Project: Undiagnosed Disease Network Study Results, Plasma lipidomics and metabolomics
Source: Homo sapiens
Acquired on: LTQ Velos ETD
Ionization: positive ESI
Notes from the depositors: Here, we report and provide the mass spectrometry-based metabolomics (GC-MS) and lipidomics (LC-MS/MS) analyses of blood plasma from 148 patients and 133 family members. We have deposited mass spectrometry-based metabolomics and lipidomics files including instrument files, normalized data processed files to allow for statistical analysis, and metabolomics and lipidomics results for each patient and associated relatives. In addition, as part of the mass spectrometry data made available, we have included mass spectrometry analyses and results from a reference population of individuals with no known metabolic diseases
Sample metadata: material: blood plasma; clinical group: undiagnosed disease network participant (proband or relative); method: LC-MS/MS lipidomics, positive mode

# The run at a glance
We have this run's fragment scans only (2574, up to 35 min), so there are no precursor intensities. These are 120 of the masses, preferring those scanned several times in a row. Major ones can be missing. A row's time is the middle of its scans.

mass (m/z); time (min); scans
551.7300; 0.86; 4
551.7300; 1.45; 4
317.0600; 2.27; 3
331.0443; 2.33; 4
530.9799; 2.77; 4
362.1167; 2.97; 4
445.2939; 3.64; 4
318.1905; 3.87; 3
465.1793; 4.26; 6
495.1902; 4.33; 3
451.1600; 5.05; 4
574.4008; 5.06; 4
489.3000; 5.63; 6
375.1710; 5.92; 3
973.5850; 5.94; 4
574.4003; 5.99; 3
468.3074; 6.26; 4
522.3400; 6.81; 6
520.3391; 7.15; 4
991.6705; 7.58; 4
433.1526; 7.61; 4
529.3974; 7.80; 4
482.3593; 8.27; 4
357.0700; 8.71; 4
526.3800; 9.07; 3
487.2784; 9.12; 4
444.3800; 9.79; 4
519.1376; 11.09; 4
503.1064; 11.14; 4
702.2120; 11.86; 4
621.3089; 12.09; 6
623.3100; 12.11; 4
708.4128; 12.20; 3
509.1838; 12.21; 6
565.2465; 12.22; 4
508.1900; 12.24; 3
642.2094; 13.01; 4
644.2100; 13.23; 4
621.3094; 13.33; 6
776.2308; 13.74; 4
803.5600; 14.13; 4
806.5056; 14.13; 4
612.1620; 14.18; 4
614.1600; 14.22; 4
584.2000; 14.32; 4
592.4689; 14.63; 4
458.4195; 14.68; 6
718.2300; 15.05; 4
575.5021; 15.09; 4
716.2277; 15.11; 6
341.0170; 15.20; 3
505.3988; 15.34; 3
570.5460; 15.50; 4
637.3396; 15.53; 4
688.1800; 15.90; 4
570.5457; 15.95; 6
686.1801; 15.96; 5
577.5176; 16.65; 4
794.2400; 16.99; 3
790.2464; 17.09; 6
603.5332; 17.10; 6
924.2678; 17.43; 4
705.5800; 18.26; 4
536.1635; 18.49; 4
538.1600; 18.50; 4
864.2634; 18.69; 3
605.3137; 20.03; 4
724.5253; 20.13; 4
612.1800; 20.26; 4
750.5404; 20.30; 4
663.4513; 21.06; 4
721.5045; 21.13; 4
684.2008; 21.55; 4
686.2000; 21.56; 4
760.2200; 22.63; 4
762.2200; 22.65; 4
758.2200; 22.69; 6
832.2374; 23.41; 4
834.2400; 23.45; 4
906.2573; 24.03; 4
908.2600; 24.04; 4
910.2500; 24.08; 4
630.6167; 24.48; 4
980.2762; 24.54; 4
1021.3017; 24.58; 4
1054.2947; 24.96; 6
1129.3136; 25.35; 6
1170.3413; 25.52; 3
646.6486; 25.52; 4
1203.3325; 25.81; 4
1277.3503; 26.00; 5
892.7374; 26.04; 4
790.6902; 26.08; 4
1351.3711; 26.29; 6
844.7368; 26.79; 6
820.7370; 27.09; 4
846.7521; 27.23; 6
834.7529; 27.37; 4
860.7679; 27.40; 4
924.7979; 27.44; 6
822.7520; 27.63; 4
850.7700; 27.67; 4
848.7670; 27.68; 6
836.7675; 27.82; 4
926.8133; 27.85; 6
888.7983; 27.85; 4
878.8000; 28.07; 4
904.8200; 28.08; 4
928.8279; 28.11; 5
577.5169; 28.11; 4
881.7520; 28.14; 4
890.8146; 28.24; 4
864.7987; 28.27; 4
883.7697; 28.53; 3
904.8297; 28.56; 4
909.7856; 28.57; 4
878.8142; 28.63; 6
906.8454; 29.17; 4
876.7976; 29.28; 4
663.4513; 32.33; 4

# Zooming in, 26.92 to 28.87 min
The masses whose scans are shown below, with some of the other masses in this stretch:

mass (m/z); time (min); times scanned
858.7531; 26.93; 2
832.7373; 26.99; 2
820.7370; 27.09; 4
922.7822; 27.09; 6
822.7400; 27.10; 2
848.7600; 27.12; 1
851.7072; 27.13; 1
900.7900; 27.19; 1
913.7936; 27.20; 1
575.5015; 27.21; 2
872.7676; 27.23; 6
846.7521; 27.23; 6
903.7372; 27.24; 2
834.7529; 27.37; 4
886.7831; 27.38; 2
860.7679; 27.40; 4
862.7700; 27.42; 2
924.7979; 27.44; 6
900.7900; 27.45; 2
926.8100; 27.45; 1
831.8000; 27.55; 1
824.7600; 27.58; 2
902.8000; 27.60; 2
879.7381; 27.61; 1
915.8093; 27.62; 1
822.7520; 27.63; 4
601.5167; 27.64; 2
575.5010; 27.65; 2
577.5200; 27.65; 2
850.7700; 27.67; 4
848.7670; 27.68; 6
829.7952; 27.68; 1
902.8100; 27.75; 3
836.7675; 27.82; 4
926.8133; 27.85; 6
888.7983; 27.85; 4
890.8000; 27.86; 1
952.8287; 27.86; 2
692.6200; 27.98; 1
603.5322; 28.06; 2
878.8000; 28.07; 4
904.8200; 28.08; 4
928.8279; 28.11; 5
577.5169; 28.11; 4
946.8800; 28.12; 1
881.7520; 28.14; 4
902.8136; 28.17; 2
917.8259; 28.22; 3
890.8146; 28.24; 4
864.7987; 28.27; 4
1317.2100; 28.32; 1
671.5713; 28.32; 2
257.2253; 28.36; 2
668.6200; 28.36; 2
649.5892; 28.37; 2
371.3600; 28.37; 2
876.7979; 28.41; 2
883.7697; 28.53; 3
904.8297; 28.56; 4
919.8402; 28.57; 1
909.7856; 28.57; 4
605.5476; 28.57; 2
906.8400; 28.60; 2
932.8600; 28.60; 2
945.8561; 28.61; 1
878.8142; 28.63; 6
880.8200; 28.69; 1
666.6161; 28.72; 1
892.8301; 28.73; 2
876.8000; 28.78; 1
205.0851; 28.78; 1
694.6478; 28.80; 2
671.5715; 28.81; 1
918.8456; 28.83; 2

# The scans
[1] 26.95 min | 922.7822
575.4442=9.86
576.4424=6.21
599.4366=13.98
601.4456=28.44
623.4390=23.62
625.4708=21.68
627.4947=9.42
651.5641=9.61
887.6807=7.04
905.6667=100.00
Ion formula probably C59H104NO6+. Much of the strong signal is not assigned to this ion.

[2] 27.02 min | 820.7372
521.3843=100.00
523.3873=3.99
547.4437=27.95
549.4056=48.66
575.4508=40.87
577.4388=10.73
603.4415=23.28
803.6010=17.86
Ion formula C51H98NO6+; adduct and structure open. This scan alone may not settle the call. Much of the strong signal is not assigned to this ion.

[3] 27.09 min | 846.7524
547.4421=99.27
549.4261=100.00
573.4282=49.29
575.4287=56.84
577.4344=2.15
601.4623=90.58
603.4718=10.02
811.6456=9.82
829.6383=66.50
Ion formula C53H100NO6+; adduct and structure open. This scan alone may not settle the call. Much of the strong signal is not assigned to this ion.

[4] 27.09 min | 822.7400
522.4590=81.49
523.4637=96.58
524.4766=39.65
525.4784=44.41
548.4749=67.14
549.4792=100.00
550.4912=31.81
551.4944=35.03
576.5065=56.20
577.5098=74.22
Ion formula probably C51H98NO6+. What was isolated is the M+2 isotope of that ion.

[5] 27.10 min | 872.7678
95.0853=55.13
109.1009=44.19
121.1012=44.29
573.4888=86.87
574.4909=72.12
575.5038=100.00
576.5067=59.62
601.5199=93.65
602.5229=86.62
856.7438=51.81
triacylglycerol; TG 52:4; C55H98O6; [M+NH4]+.
Peak assignments: 95.0853 = C7H11+ | 109.1009 = C8H13+ | 121.1012 = C9H13+ | 573.4888 = C37H65O4+ | 575.5038 = C37H67O4+ | 601.5199 = C39H69O4+

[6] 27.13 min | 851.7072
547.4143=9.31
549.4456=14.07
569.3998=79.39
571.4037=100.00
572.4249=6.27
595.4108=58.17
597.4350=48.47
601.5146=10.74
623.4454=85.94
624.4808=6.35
Ion formula C53H96NaO6+; adduct and structure open. This scan alone may not settle the call. Much of the strong signal is not assigned to this ion.

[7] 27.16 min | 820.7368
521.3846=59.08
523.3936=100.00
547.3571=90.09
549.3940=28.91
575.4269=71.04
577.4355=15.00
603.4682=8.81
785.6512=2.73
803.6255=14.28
Ion formula C51H98NO6+; adduct and structure open. This scan alone may not settle the call. Much of the strong signal is not assigned to this ion.

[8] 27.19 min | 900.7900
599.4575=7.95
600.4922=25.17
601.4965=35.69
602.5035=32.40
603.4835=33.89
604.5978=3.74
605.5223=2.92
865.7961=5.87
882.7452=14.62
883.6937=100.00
Ion formula probably C57H104NO6+. What was isolated is the M+2 isotope of that ion.

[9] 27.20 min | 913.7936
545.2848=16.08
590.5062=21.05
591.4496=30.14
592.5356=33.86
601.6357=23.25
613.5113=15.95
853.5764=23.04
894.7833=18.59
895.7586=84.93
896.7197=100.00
Ion formula probably C57H105N2O6+. This ion alone may not settle the call.

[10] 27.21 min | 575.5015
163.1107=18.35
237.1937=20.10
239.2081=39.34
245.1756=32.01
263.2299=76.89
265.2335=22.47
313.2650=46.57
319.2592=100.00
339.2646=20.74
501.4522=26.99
Ion formula C37H67O4+; adduct and structure open. This scan alone may not settle the call. Much of the strong signal is not assigned to this ion.

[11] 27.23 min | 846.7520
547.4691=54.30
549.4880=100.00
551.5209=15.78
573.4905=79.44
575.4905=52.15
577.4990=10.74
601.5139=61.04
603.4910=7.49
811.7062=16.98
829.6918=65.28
Ion formula C53H100NO6+; adduct and structure open.

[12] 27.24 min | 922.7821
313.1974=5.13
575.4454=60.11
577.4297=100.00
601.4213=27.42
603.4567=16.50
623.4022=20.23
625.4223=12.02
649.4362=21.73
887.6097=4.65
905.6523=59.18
Ion formula probably C59H104NO6+. This scan alone may not settle the call. Much of the strong signal is not assigned to this ion.

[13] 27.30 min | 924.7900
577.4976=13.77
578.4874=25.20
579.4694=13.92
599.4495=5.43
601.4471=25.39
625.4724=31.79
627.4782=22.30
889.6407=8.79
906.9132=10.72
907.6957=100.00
Ion formula probably C59H104NO6+. What was isolated is the M+2 isotope of that ion.

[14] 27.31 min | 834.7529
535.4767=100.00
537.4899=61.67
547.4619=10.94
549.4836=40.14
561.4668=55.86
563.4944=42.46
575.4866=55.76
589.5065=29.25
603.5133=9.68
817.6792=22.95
Ion formula C52H100NO6+; adduct and structure open.

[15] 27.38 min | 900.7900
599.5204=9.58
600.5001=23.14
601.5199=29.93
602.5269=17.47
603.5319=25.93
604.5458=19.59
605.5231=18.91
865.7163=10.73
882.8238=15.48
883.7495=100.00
Ion formula C57H104NO6+; adduct and structure open. What was isolated is the M+2 isotope of that ion.

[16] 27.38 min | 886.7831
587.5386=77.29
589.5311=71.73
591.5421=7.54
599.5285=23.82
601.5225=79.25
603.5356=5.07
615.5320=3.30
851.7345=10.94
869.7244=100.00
Ion formula C56H104NO6+; adduct and structure open.

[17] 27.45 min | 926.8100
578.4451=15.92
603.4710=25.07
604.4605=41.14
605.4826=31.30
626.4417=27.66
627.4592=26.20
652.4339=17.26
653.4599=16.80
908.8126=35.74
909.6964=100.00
Ion formula C59H108NO6+; adduct and structure open. This scan alone may not settle the call. Much of the strong signal is not assigned to this ion.

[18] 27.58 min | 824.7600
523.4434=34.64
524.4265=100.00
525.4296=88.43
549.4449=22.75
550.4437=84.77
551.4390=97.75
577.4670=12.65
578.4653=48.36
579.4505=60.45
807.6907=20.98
Ion formula probably C51H100NO6+. What was isolated is the M+2 isotope of that ion.

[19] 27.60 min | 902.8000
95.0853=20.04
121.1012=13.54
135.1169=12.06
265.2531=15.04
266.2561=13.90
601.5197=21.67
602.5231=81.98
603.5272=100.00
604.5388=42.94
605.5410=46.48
Fragments with one fitting formula: 135.1169 C10H15+, 121.1012 C9H13+, 95.0853 C7H11+. Formula: undetermined. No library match.

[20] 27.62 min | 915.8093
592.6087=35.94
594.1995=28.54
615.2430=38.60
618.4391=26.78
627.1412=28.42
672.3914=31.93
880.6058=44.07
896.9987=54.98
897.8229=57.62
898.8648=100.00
Ion formula probably C57H107N2O6+. This ion alone may not settle the call. Much of the strong signal is not assigned to this ion.

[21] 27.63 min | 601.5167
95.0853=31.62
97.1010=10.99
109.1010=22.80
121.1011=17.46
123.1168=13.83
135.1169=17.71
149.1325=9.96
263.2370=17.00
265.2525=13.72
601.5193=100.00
Ion formula probably C39H69O4+.
Peak assignments: 95.0853 = C7H11+ | 97.1010 = C7H13+ | 109.1010 = C8H13+ | 121.1011 = C9H13+ | 123.1168 = C9H15+ | 135.1169 = C10H15+ | 149.1325 = C11H17+ | 263.2370 = C18H31O+ | 265.2525 = C18H33O+ | 601.5193 = C39H69O4+ precursor

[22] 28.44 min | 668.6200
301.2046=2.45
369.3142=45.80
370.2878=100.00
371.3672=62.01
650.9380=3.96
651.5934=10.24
Ion formula probably C41H82NO5+. This scan alone may not settle the call. Much of the strong signal is not assigned to this ion.

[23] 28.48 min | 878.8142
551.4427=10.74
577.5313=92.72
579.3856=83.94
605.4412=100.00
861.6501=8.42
Ion formula probably C55H108NO6+. Much of the strong signal is not assigned to this ion.

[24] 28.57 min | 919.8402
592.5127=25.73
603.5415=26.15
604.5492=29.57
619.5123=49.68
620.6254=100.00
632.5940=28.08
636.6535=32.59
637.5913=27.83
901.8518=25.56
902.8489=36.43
Ion formula C57H111N2O6+; adduct and structure open. This ion alone may not settle the call.

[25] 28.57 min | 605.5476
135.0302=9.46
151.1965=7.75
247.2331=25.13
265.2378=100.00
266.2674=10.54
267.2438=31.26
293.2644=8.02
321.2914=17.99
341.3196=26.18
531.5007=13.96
Ion formula C39H73O4+; adduct and structure open. This scan alone may not settle the call. Much of the strong signal is not assigned to this ion.

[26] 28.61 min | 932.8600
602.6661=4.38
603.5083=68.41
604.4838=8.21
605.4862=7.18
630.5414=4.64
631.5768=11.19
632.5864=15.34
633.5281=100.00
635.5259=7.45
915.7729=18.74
Ion formula C59H114NO6+; adduct and structure open. This scan alone may not settle the call.

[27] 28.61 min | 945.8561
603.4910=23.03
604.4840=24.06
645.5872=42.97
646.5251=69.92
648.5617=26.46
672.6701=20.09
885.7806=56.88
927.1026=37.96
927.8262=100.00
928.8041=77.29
Ion formula probably C59H113N2O6+. This ion alone may not settle the call.

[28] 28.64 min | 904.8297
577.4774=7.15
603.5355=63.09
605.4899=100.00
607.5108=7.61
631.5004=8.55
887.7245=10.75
Ion formula probably C57H110NO6+. Much of the strong signal is not assigned to this ion.

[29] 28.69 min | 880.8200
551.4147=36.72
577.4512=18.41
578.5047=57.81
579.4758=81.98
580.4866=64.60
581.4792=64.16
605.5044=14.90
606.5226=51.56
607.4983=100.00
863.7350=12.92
Ion formula C55H108NO6+; adduct and structure open. What was isolated is the M+2 isotope of that ion.

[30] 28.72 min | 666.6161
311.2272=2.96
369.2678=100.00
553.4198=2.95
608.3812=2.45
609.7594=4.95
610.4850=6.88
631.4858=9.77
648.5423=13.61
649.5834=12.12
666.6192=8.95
Ion formula C45H80NO2+; adduct and structure open. This scan alone may not settle the call.

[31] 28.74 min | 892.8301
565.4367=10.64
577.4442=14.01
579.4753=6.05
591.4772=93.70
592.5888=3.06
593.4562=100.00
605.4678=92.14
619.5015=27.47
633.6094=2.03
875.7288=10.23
Ion formula probably C56H110NO6+. Much of the strong signal is not assigned to this ion.

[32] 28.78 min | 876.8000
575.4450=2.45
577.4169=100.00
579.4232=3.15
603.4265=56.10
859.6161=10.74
Ion formula C55H106NO6+; adduct and structure open. This scan alone may not settle the call. Much of the strong signal is not assigned to this ion.

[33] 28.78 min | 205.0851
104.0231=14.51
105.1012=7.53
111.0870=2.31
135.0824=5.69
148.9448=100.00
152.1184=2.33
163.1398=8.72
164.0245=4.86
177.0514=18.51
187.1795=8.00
Ion formula C12H13O3+; adduct and structure open. This scan alone may not settle the call. Much of the strong signal is not assigned to this ion.

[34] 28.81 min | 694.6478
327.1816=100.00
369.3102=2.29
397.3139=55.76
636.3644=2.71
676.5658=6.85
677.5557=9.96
Ion formula probably C47H84NO2+. This scan alone may not settle the call. Much of the strong signal is not assigned to this ion.

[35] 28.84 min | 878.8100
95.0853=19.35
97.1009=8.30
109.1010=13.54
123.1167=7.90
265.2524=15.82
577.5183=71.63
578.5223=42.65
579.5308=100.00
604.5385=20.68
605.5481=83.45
Ion formula C55H108NO6+; adduct and structure open. Class: Glycerolipids.
Peak assignments: 95.0853 = C7H11+ | 97.1009 = C7H13+ | 109.1010 = C8H13+ | 123.1167 = C9H15+ | 265.2524 = C18H33O+ | 577.5183 = C37H69O4+ | 605.5481 = C39H73O4+

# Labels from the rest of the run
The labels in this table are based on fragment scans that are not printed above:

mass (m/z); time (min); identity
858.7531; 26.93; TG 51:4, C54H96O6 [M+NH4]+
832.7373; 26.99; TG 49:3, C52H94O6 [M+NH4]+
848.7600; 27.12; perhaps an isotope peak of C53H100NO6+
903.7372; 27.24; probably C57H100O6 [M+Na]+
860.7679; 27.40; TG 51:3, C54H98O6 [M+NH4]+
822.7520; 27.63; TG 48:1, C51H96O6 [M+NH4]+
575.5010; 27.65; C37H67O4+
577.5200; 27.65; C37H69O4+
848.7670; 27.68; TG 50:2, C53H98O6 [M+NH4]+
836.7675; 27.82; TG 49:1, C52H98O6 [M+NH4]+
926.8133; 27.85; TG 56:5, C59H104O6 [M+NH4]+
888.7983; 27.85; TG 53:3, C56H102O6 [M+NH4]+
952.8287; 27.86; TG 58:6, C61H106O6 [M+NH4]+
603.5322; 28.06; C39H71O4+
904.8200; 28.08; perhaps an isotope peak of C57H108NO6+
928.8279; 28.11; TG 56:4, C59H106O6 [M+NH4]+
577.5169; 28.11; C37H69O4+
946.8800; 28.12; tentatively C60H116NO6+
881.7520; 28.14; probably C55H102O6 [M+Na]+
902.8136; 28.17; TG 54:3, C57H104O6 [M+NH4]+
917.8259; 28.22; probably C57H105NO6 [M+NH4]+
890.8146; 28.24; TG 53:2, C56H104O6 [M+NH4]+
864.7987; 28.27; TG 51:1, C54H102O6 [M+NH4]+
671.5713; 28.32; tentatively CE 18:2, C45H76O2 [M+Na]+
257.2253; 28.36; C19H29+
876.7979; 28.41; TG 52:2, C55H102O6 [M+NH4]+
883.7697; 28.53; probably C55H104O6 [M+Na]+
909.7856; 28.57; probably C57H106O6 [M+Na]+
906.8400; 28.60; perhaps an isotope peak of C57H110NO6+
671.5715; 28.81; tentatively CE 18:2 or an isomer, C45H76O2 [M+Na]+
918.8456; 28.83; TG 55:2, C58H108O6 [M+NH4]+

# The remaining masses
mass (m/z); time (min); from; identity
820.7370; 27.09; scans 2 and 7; probably C51H98NO6+ (the spectrum may be mixed)
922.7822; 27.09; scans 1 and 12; tentatively C59H104NO6+ (the spectrum may be mixed)
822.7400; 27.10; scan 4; perhaps an isotope peak of C51H98NO6+
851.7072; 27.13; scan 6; probably C53H96NaO6+ (the spectrum may be mixed)
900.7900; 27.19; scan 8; perhaps an isotope peak of C57H104NO6+
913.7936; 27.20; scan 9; tentatively C57H105N2O6+
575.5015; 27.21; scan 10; probably C37H67O4+ (the spectrum may be mixed)
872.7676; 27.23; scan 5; TG 52:4, C55H98O6 [M+NH4]+
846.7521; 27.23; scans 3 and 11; probably C53H100NO6+ (the spectrum may be mixed)
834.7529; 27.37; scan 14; probably C52H100NO6+
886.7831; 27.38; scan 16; probably C56H104NO6+
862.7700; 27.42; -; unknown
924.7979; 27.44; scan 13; perhaps an isotope peak of C59H104NO6+
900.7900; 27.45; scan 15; perhaps an isotope peak of C57H104NO6+
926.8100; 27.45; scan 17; probably C59H108NO6+ (the spectrum may be mixed)
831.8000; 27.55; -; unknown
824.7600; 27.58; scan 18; perhaps an isotope peak of C51H100NO6+
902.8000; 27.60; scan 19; unknown
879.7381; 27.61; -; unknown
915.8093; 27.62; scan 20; tentatively C57H107N2O6+ (the spectrum may be mixed)
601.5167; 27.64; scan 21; tentatively C39H69O4+
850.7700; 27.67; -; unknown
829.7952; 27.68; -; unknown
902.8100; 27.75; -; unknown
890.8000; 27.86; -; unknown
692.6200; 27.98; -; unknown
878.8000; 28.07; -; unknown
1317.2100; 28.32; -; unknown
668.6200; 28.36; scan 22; tentatively C41H82NO5+ (the spectrum may be mixed)
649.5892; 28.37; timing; probably [M+H]+ of the molecule that gives 671.5713 (tentatively CE 18:2)
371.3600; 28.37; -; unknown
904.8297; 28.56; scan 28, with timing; probably [M+NH4]+ of the molecule that gives 909.7856 (C57H106O6)
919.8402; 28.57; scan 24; probably C57H111N2O6+
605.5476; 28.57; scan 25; probably C39H73O4+ (the spectrum may be mixed)
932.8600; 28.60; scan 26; probably C59H114NO6+
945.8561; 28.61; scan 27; tentatively C59H113N2O6+
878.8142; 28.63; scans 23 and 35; tentatively C55H108NO6+ (the spectrum may be mixed)
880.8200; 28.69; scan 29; perhaps an isotope peak of C55H108NO6+
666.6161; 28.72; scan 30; probably C45H80NO2+
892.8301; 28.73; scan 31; tentatively C56H110NO6+ (the spectrum may be mixed)
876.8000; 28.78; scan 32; probably C55H106NO6+ (the spectrum may be mixed)
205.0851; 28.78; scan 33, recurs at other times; probably C12H13O3+ (the spectrum may be mixed) (perhaps background, or a peak's tail)
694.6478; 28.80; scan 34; tentatively C47H84NO2+ (the spectrum may be mixed)

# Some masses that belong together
- At 28.32 min, 2 masses probably come from one molecule, tentatively CE 18:2 (C45H76O2): 671.5713 [M+Na]+ and 649.5892 [M+H]+.
- At 28.57 min, 2 masses probably come from one molecule, C57H106O6: 909.7856 [M+Na]+ and 904.8297 [M+NH4]+.